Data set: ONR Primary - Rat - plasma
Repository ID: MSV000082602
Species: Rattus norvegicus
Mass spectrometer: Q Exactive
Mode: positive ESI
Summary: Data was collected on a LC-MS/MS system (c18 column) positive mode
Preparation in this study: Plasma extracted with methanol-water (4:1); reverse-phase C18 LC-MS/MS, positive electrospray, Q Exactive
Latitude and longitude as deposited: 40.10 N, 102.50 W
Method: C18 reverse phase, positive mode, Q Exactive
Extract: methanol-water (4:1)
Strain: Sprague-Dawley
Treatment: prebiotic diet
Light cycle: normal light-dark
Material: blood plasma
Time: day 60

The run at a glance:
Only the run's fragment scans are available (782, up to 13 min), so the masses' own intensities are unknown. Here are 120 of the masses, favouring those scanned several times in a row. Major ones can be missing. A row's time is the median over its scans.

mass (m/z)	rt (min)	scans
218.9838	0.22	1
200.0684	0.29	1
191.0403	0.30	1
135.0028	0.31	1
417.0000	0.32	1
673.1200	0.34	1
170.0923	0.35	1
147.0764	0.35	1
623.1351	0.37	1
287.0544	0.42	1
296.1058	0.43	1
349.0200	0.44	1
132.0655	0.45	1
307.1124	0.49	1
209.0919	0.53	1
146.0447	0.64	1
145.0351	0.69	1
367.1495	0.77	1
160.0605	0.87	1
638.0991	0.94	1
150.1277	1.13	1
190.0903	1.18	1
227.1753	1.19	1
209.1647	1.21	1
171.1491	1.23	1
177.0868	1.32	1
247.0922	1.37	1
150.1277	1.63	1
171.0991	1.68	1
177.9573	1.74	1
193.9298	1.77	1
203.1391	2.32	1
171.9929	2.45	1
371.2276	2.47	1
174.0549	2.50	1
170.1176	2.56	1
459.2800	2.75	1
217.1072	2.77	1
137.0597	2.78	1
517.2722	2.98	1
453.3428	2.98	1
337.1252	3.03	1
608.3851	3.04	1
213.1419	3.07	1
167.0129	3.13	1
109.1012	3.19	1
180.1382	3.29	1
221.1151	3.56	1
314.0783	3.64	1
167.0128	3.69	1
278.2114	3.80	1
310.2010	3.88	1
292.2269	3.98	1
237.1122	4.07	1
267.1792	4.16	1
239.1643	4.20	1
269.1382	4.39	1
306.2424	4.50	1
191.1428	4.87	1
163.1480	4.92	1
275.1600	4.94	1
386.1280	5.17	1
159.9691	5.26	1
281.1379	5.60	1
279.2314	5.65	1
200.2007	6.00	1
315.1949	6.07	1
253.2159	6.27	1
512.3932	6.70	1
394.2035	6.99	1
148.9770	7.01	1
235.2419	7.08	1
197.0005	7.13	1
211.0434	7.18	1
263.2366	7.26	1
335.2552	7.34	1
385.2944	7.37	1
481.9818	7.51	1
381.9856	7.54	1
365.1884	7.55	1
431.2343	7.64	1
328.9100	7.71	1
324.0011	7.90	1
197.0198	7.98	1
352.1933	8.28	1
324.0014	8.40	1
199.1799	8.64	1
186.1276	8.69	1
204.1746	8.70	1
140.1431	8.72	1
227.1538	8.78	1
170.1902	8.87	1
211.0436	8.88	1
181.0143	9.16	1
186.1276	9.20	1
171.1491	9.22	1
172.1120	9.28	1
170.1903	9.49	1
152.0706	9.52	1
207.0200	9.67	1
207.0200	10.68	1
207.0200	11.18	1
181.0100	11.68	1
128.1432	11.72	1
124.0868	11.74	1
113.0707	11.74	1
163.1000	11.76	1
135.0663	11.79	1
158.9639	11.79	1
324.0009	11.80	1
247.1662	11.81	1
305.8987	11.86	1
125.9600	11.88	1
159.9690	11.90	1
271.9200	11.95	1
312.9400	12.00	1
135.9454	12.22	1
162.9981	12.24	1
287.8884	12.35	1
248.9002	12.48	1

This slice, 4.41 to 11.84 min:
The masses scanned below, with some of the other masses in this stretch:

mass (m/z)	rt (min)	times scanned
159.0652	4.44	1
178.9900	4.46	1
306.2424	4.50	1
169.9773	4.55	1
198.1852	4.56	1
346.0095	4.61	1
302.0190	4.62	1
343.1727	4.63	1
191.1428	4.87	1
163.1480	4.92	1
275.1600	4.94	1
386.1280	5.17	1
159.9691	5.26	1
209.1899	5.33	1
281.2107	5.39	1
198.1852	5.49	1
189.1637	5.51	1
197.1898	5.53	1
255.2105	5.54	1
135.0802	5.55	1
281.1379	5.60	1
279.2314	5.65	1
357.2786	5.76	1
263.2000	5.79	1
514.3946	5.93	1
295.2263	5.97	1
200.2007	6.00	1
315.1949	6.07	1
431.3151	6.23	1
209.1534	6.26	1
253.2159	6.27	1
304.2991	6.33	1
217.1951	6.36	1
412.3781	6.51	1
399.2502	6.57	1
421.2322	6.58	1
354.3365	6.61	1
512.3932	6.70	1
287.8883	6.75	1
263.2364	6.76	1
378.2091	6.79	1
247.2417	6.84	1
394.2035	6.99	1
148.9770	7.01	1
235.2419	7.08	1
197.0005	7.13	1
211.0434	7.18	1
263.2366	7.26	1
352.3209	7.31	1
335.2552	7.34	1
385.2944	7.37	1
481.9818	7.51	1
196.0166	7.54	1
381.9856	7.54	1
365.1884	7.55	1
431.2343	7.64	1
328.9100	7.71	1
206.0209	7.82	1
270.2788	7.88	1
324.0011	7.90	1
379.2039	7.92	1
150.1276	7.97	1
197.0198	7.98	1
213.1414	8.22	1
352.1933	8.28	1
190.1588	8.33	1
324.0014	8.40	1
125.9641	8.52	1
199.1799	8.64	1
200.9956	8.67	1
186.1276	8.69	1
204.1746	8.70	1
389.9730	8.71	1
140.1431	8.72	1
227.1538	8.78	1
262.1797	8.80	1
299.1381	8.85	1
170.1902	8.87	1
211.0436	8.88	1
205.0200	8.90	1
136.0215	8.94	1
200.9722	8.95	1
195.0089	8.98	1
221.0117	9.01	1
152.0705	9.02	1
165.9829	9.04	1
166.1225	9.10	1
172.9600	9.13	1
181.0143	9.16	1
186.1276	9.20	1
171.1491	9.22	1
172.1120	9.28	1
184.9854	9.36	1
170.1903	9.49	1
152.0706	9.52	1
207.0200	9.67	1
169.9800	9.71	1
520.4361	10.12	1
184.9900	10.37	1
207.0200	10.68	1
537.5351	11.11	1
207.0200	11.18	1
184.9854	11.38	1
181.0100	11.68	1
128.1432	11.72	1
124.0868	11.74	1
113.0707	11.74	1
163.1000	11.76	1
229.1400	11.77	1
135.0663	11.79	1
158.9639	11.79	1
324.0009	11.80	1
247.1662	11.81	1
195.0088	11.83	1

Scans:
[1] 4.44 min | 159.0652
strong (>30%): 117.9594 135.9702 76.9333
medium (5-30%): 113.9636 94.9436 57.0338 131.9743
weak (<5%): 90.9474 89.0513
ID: Likely inorganic or metal-containing ion.

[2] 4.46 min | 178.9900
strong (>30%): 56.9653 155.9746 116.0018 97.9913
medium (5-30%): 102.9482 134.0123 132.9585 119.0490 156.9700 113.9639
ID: Likely inorganic or metal-containing ion.

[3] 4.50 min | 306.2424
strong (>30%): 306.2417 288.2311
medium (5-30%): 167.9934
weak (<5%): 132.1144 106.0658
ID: Ion formula C19H32NO2+; adduct and structure open.
Peak formulas, by exact mass:
306.2417 = precursor
288.2311 = C19H30NO+
106.0658 = C7H8N+

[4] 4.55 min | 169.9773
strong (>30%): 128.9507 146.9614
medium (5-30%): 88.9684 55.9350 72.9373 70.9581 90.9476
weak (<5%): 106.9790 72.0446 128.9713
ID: Likely inorganic or metal-containing ion.

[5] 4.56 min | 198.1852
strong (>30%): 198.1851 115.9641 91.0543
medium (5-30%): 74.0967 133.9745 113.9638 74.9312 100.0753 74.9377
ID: Ion formula probably C12H24NO+. A better scan would help confirm this.

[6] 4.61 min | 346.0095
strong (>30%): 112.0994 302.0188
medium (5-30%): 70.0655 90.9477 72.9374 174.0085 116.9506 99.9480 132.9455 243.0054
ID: Reads as iron adduct ion (FeC10H14N2O8+).

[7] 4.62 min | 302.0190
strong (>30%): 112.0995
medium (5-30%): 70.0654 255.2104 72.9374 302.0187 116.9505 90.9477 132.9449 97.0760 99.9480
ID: No confident match or formula.

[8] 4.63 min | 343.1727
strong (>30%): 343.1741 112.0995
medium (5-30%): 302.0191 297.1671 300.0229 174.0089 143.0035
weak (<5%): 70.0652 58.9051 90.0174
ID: Precursor loses CH2O2 to 297.1671.

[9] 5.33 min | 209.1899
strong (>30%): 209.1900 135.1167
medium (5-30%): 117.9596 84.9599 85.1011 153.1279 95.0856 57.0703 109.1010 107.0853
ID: Ion formula C14H25O+; adduct and structure open.
Peak formulas, by exact mass:
209.1900 = precursor
153.1279 = C10H17O+
135.1167 = C10H15+
109.1010 = C8H13+
107.0853 = C8H11+
95.0856 = C7H11+
85.1011 = C6H13+
57.0703 = C4H9+

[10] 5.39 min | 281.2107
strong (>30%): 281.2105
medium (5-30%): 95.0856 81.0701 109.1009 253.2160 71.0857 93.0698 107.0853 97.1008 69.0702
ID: Ion formula C17H29O3+; adduct and structure open.
Peak formulas, by exact mass:
281.2105 = precursor
253.2160 = C16H29O2+
109.1009 = C8H13+
107.0853 = C8H11+
97.1008 = C7H13+
95.0856 = C7H11+
93.0698 = C7H9+
81.0701 = C6H9+
71.0857 = C5H11+
69.0702 = C5H9+

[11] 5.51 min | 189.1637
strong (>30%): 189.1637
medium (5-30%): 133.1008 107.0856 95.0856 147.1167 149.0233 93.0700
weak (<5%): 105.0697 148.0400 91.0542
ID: Ion formula C14H21+; adduct and structure open.
Peak formulas, by exact mass:
189.1637 = precursor
147.1167 = C11H15+
133.1008 = C10H13+
107.0856 = C8H11+
105.0697 = C8H9+
95.0856 = C7H11+
93.0700 = C7H9+
91.0542 = C7H7+

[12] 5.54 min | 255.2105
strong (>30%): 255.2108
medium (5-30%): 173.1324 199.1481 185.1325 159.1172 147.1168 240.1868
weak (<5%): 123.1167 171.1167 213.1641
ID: Ion formula C19H27+; adduct and structure open.
Peak formulas, by exact mass:
255.2108 = precursor
240.1868 = C18H24+•
213.1641 = C16H21+
199.1481 = C15H19+
185.1325 = C14H17+
173.1324 = C13H17+
171.1167 = C13H15+
159.1172 = C12H15+
147.1168 = C11H15+
123.1167 = C9H15+

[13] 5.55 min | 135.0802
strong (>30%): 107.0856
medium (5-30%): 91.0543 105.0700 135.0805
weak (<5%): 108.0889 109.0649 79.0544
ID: Ion formula C9H11O+; adduct and structure open. Class: Benzene and substituted derivatives.
Peak formulas, by exact mass:
135.0805 = precursor
109.0649 = C7H9O+
107.0856 = C8H11+
105.0700 = C8H9+
91.0543 = C7H7+
79.0544 = C6H7+

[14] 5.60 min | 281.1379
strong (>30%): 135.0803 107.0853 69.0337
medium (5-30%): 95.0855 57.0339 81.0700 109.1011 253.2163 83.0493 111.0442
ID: Ion formula C15H21O5+; adduct and structure open.
Peak formulas, by exact mass:
135.0803 = C9H11O+
111.0442 = C6H7O2+
109.1011 = C8H13+
107.0853 = C8H11+
95.0855 = C7H11+
83.0493 = C5H7O+
81.0700 = C6H9+
69.0337 = C4H5O+
57.0339 = C3H5O+
Possible structures for C15H22O6 [M+H-H2O]+ (probability):
Cc1ccc(C2OC(CO)C(O)C(C(O)CO)O2)cc1C, p=0.27
Cc1ccc(C2OCC(O)C(C(O)C(O)CO)O2)cc1C, p=0.09
Cc1ccc(C2OCC(O)C(C(O)C(O)CO)O2)c(C)c1, p=0.07
something else, p=0.57

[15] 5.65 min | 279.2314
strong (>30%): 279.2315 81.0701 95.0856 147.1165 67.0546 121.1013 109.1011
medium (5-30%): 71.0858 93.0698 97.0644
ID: Ion formula C18H31O2+; adduct and structure open. Class: Fatty Acyls.
Peak formulas, by exact mass:
279.2315 = precursor
147.1165 = C11H15+
121.1013 = C9H13+
109.1011 = C8H13+
97.0644 = C6H9O+
95.0856 = C7H11+
93.0698 = C7H9+
81.0701 = C6H9+
71.0858 = C5H11+
67.0546 = C5H7+

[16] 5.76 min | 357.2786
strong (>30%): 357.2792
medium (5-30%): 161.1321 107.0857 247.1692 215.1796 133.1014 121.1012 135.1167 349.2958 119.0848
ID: Ion formula C24H37O2+; adduct and structure open. Class: Steroids and steroid derivatives.
Peak formulas, by exact mass:
357.2792 = precursor
247.1692 = C16H23O2+
215.1796 = C16H23+
161.1321 = C12H17+
135.1167 = C10H15+
133.1014 = C10H13+
121.1012 = C9H13+
119.0848 = C9H11+
107.0857 = C8H11+

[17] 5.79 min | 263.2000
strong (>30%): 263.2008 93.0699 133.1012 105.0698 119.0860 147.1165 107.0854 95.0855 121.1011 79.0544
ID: Ion formula C17H27O2+; adduct and structure open.
Peak formulas, by exact mass:
263.2008 = precursor
147.1165 = C11H15+
133.1012 = C10H13+
121.1011 = C9H13+
119.0860 = C9H11+
107.0854 = C8H11+
105.0698 = C8H9+
95.0855 = C7H11+
93.0699 = C7H9+
79.0544 = C6H7+

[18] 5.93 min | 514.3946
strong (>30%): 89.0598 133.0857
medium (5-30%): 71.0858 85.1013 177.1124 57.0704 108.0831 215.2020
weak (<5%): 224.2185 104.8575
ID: C25H56NO9+; most likely C25H52O9 as [M+NH4]+. No structure assigned. Class: Organooxygen compounds.
Peak formulas, by exact mass:
177.1124 = C8H17O4+
133.0857 = C6H13O3+
89.0598 = C4H9O2+
85.1013 = C6H13+
71.0858 = C5H11+
57.0704 = C4H9+
Possible structures for C25H52O9 [M+NH4]+ (probability):
CCCCCCCCCOCCOCCOCCOCCOCCOCCOCCOCCO, p=0.46
CC(C)CCCCCCOCCOCCOCCOCCOCCOCCOCCOCCO (in silico), p=0.03
something else, p=0.51

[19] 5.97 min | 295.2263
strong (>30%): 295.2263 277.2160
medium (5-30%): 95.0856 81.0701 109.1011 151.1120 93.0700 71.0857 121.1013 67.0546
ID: Ion formula C18H31O3+; adduct and structure open.
Peak formulas, by exact mass:
295.2263 = precursor
277.2160 = C18H29O2+
151.1120 = C10H15O+
121.1013 = C9H13+
109.1011 = C8H13+
95.0856 = C7H11+
93.0700 = C7H9+
81.0701 = C6H9+
71.0857 = C5H11+
67.0546 = C5H7+

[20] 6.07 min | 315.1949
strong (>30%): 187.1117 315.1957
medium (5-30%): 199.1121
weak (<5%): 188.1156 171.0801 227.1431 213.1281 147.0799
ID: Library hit: 1,4a-dimethyl-9-oxo-7-propan-2-yl-3,4,10,10a-tetrahydro-2H-phenanthrene-1-carboxylic acid; C20H26O3; [M+H]+; O=C(O)C1(C)CCCC2(C)c3ccc(C(C)C)cc3C(=O)CC12. (Lipids and lipid-like molecules > Prenol lipids).
Peak formulas, by exact mass:
315.1957 = precursor
227.1431 = C16H19O+
213.1281 = C15H17O+
199.1121 = C14H15O+
187.1117 = C13H15O+
171.0801 = C12H11O+
147.0799 = C10H11O+

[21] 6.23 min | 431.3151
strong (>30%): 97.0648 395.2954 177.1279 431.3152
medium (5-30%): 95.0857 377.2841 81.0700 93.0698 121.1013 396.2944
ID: CC(CCCC(C)C1CCC2C3C(O)CC4=CC(=O)CCC4(C)C3CCC12C)C(=O)O; C27H42O4, [M+H]+. No standard was run.
Peak formulas, by exact mass:
431.3152 = precursor
395.2954 = C27H39O2+
377.2841 = C27H37O+
177.1279 = C12H17O+
121.1013 = C9H13+
97.0648 = C6H9O+
95.0857 = C7H11+
93.0698 = C7H9+
81.0700 = C6H9+
Possible structures for C27H42O4 [M+H]+ (probability):
CC(CCCC(C)C1CCC2C3C(O)CC4=CC(=O)CCC4(C)C3CCC12C)C(=O)O, p=0.90
something else, p=0.10

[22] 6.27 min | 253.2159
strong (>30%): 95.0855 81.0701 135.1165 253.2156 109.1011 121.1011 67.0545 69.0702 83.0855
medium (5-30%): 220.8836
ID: Ion formula C16H29O2+; adduct and structure open.
Peak formulas, by exact mass:
253.2156 = precursor
135.1165 = C10H15+
121.1011 = C9H13+
109.1011 = C8H13+
95.0855 = C7H11+
83.0855 = C6H11+
81.0701 = C6H9+
69.0702 = C5H9+
67.0545 = C5H7+

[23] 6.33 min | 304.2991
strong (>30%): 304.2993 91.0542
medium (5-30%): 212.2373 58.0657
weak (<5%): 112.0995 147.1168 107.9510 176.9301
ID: Benzododecinium, CCCCCCCCCCCC[N+](C)(C)Cc1ccccc1 or a close isomer (C21H38N, [M]+). Class: Benzene and substituted derivatives.
Peak formulas, by exact mass:
304.2993 = precursor
212.2373 = C14H30N+
147.1168 = C11H15+
91.0542 = C7H7+
58.0657 = C3H8N+

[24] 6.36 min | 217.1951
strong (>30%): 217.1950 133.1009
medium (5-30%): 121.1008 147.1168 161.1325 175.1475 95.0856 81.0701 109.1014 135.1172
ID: Ion formula C16H25+; adduct and structure open.
Peak formulas, by exact mass:
217.1950 = precursor
175.1475 = C13H19+
161.1325 = C12H17+
147.1168 = C11H15+
135.1172 = C10H15+
133.1009 = C10H13+
121.1008 = C9H13+
109.1014 = C8H13+
95.0856 = C7H11+
81.0701 = C6H9+

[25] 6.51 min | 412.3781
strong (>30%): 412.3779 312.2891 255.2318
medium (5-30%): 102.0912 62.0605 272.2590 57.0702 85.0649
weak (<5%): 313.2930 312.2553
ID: C25H50NO3+; most likely C25H49NO3 as [M+H]+. No structure assigned. Class: Fatty Acyls.
Peak formulas, by exact mass:
412.3779 = precursor
312.2891 = C19H38NO2+
272.2590 = C16H34NO2+
255.2318 = C16H31O2+
102.0912 = C5H12NO+
85.0649 = C5H9O+
62.0605 = C2H8NO+
57.0702 = C4H9+
Possible structures for C25H49NO3 [M+H]+ (probability):
CCCCCCCCCCCCCC(=O)OCCN1C(C)(C)CC(O)CC1(C)C (in silico), p=0.18
something else, p=0.82

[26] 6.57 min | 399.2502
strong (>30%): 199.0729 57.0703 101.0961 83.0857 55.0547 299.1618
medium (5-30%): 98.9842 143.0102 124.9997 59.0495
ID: Tri(butoxyethyl)phosphate, CCCCOCCOP(=O)(OCCOCCCC)OCCOCCCC; C18H39O7P, [M+H]+. No standard was run.
Peak formulas, by exact mass:
299.1618 = C12H28O6P+
199.0729 = C6H16O5P+
143.0102 = C2H8O5P+
124.9997 = C2H6O4P+
101.0961 = C6H13O+
98.9842 = H4O4P+
83.0857 = C6H11+
59.0495 = C3H7O+
57.0703 = C4H9+
55.0547 = C4H7+
Possible structures for C18H39O7P [M+H]+ (probability):
Tri(butoxyethyl)phosphate, CCCCOCCOP(=O)(OCCOCCCC)OCCOCCCC, p=0.97
something else, p=0.03

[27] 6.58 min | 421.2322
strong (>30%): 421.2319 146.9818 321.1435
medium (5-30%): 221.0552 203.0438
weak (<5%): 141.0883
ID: Elutes with scan 26, and the two masses fit one molecule, C18H39O7P, as [M+H]+ there and [M+Na]+ here. So this ion is probably C18H39NaO7P+.
Peak formulas, by exact mass:
421.2319 = precursor
321.1435 = C12H27NaO6P+
221.0552 = C6H15NaO5P+
203.0438 = C6H13NaO4P+
146.9818 = C2H5NaO4P+
Possible structures for C18H39O7P [M+Na]+ (probability):
Tri(butoxyethyl)phosphate, CCCCOCCOP(=O)(OCCOCCCC)OCCOCCCC, p=0.17
something else, p=0.83

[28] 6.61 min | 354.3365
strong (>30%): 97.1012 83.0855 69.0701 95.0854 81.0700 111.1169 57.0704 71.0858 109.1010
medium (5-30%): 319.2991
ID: Level 3: related to FA 22:1 amide, with +O (+15.9949 Da). So [M+H]+ of C22H43NO2. Most simply an extra oxygen (hydroxylated or oxidized form), position undetermined. The link is tentative.
Peak formulas, by exact mass:
319.2991 = C22H39O+
111.1169 = C8H15+
109.1010 = C8H13+
97.1012 = C7H13+
95.0854 = C7H11+
83.0855 = C6H11+
81.0700 = C6H9+
71.0858 = C5H11+
69.0701 = C5H9+
57.0704 = C4H9+

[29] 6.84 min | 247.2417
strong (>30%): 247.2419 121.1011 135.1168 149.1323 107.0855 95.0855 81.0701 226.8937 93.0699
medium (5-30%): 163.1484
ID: Ion formula C18H31+; adduct and structure open.
Peak formulas, by exact mass:
247.2419 = precursor
163.1484 = C12H19+
149.1323 = C11H17+
135.1168 = C10H15+
121.1011 = C9H13+
107.0855 = C8H11+
95.0855 = C7H11+
93.0699 = C7H9+
81.0701 = C6H9+

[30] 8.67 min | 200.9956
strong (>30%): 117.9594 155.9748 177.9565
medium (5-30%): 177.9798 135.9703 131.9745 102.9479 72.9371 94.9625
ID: Likely inorganic or metal-containing ion.

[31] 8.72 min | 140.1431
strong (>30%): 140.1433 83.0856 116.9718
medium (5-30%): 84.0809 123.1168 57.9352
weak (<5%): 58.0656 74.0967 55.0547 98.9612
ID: C9H18N+; most likely C9H17N as [M+H]+. No structure assigned.
Peak formulas, by exact mass:
140.1433 = precursor
123.1168 = C9H15+
84.0809 = C5H10N+
83.0856 = C6H11+
74.0967 = C4H12N+
58.0656 = C3H8N+
55.0547 = C4H7+
Possible structures for C9H17N [M+H]+ (probability):
2,4,4,5,5-pentamethyl-3H-pyrrole, CC1=NC(C)(C)C(C)(C)C1, p=0.09
2,2,4,6-tetramethyl-3,4-dihydro-1H-pyridine, CC1=CC(C)CC(C)(C)N1, p=0.07
2,6-dimethylhept-5-en-1-imine, CC(C)=CCCC(C)C=N, p=0.03
something else, p=0.81

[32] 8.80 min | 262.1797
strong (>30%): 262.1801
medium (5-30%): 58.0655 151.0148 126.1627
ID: Ion formula C16H24NO2+; adduct and structure open.
Peak formulas, by exact mass:
262.1801 = precursor
58.0655 = C3H8N+

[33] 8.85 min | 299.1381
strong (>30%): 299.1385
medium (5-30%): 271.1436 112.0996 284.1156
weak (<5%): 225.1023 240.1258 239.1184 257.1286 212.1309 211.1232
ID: Precursor loses CO to 271.1436, C2H2O to 257.1286. Ranked ion formulas (unconfirmed): C17H19N2O3+, score 0.62. If right, neutral C17H18N2O3, [M+H]+. If C17H19N2O3+: assigned ions: 271.1436 C16H19N2O2+, 257.1286 C15H17N2O2+, 239.1184 C15H15N2O+, 225.1023 C14H13N2O+, 211.1232 C14H15N2+.

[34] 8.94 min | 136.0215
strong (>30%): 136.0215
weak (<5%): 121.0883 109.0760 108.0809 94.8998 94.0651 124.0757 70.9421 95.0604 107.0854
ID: Ion formula probably C7H6NS+. The call may need more than this one scan.

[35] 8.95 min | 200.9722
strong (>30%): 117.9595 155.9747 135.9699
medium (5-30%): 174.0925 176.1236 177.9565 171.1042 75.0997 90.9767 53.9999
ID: Likely inorganic or metal-containing ion.

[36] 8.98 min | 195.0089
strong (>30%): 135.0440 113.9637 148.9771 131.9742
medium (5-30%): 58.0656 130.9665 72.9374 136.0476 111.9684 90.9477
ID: Likely inorganic or metal-containing ion.

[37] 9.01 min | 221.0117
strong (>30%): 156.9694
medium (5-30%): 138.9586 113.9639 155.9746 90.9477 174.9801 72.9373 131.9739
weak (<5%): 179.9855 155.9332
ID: Likely inorganic or metal-containing ion.

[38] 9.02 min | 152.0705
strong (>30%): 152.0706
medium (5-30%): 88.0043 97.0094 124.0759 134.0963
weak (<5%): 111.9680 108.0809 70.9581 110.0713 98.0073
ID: C8H10NO2+; most likely C8H9NO2 as [M+H]+. No structure assigned.

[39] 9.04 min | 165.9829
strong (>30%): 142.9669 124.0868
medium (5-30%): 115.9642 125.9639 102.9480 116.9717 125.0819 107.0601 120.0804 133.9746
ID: Likely inorganic or metal-containing ion. A better scan would help confirm this.

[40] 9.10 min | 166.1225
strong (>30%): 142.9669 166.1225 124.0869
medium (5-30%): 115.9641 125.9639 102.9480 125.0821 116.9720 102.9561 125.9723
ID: Ion formula probably C10H16NO+. The call may need more than this one scan. Some main peaks are unassigned, so the spectrum may be mixed.

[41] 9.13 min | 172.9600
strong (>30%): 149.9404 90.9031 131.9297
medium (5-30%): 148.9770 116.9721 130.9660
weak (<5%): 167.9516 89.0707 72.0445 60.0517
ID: Likely inorganic or metal-containing ion.

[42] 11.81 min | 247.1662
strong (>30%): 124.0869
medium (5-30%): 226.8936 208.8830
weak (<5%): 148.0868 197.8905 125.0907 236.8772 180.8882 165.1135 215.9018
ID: Ion formula C12H19N6+; adduct and structure open. This ion alone may not settle the call.
Peak formulas, by exact mass:
148.0868 = C8H10N3+
124.0869 = C6H10N3+

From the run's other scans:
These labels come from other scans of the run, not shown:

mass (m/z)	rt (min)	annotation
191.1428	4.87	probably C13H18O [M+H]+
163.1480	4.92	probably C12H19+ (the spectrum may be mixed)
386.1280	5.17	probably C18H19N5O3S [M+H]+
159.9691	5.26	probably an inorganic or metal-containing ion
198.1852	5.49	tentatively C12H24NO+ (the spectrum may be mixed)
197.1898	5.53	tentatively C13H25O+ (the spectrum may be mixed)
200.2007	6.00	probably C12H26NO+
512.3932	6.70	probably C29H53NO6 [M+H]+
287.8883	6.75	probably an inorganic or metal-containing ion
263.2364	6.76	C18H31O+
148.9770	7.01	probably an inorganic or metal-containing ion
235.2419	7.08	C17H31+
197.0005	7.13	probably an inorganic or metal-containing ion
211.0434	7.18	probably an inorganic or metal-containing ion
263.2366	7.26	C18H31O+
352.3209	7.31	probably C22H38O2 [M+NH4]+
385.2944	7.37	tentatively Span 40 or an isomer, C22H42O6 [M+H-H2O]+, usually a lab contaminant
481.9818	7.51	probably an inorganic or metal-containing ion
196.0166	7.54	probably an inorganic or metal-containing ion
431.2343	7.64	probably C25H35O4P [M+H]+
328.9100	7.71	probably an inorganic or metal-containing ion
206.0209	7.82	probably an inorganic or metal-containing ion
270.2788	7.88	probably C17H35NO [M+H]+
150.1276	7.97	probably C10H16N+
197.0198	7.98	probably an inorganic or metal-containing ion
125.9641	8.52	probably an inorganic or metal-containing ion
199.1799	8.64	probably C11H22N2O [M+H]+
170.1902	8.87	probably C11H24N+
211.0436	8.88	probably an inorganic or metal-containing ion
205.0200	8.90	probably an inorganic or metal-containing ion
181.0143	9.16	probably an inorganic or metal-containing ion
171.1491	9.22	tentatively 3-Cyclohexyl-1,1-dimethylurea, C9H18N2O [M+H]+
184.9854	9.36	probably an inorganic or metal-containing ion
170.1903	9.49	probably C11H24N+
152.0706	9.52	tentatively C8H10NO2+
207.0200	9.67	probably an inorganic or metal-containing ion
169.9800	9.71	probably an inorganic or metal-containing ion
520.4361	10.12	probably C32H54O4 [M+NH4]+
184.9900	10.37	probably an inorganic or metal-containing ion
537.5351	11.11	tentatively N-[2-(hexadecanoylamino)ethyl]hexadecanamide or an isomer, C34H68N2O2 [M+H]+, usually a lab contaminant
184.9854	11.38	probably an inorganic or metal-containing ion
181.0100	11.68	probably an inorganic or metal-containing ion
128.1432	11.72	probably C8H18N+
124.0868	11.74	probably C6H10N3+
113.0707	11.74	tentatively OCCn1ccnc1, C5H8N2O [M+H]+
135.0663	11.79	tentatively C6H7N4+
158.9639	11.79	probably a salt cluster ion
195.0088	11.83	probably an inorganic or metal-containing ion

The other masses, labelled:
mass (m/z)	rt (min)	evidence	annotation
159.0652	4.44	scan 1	probably an inorganic or metal-containing ion
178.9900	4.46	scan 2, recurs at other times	probably an inorganic or metal-containing ion (perhaps background, or a peak's tail)
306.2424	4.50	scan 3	C19H32NO2+
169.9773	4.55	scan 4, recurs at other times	probably an inorganic or metal-containing ion (perhaps background, or a peak's tail)
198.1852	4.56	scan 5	tentatively C12H24NO+
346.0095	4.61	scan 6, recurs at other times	probably an iron adduct ion (perhaps background, or a peak's tail)
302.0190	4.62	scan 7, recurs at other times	no label (perhaps background, or a peak's tail)
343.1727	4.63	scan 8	no label
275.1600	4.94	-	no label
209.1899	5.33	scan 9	C14H25O+
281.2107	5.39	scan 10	C17H29O3+
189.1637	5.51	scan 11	C14H21+
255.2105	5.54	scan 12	C19H27+
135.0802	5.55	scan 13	C9H11O+
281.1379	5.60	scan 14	C15H21O5+
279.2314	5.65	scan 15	C18H31O2+
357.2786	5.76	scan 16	C24H37O2+
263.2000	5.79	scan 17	C17H27O2+
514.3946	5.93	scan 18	probably C25H52O9 [M+NH4]+
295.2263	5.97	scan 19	C18H31O3+
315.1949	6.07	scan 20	putatively 1,4a-dimethyl-9-oxo-7-propan-2-yl-3,4,10,10a-tetrahydro-2H-phenanthrene-1-carboxylic acid, C20H26O3 [M+H]+
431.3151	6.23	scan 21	CC(CCCC(C)C1CCC2C3C(O)CC4=CC(=O)CCC4(C)C3CCC12C)C(=O)O, C27H42O4 [M+H]+
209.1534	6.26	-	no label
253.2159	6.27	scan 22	C16H29O2+
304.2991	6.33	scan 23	Benzododecinium or an isomer, C21H38N [M]+, usually a lab contaminant
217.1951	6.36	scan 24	C16H25+
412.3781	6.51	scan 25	probably C25H49NO3 [M+H]+
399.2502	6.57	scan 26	Tri(butoxyethyl)phosphate, C18H39O7P [M+H]+, usually a lab contaminant
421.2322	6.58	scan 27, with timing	probably [M+Na]+ of the molecule that gives 399.2502 (Tri(butoxyethyl)phosphate), usually a lab contaminant
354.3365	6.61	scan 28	probably C22H43NO2 [M+H]+
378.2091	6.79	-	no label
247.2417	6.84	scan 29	C18H31+
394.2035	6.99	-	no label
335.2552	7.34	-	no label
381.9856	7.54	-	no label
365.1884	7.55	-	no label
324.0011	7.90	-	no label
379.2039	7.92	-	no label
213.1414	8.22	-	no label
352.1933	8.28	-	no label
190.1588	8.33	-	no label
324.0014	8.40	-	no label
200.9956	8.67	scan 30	probably an inorganic or metal-containing ion
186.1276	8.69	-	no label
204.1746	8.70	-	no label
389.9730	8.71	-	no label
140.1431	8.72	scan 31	probably C9H17N [M+H]+
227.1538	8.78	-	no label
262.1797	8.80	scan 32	C16H24NO2+
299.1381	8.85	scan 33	no label
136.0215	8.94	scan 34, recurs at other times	tentatively C7H6NS+ (perhaps background, or a peak's tail)
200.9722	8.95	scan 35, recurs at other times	probably an inorganic or metal-containing ion (perhaps background, or a peak's tail)
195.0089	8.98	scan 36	probably an inorganic or metal-containing ion
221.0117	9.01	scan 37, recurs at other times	probably an inorganic or metal-containing ion (perhaps background, or a peak's tail)
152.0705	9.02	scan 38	probably C8H9NO2 [M+H]+
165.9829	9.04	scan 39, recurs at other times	probably an inorganic or metal-containing ion (perhaps background, or a peak's tail)
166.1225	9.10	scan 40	tentatively C10H16NO+ (the spectrum may be mixed)
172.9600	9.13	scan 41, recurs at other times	probably an inorganic or metal-containing ion (perhaps background, or a peak's tail)
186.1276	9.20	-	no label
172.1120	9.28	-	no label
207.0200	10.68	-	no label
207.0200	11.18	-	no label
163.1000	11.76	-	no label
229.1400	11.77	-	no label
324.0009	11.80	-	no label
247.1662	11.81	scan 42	probably C12H19N6+

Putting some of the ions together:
- At 6.57 min, 2 masses probably come from one molecule, Tri(butoxyethyl)phosphate (C18H39O7P), usually a lab contaminant: 399.2502 [M+H]+ and 421.2322 [M+Na]+.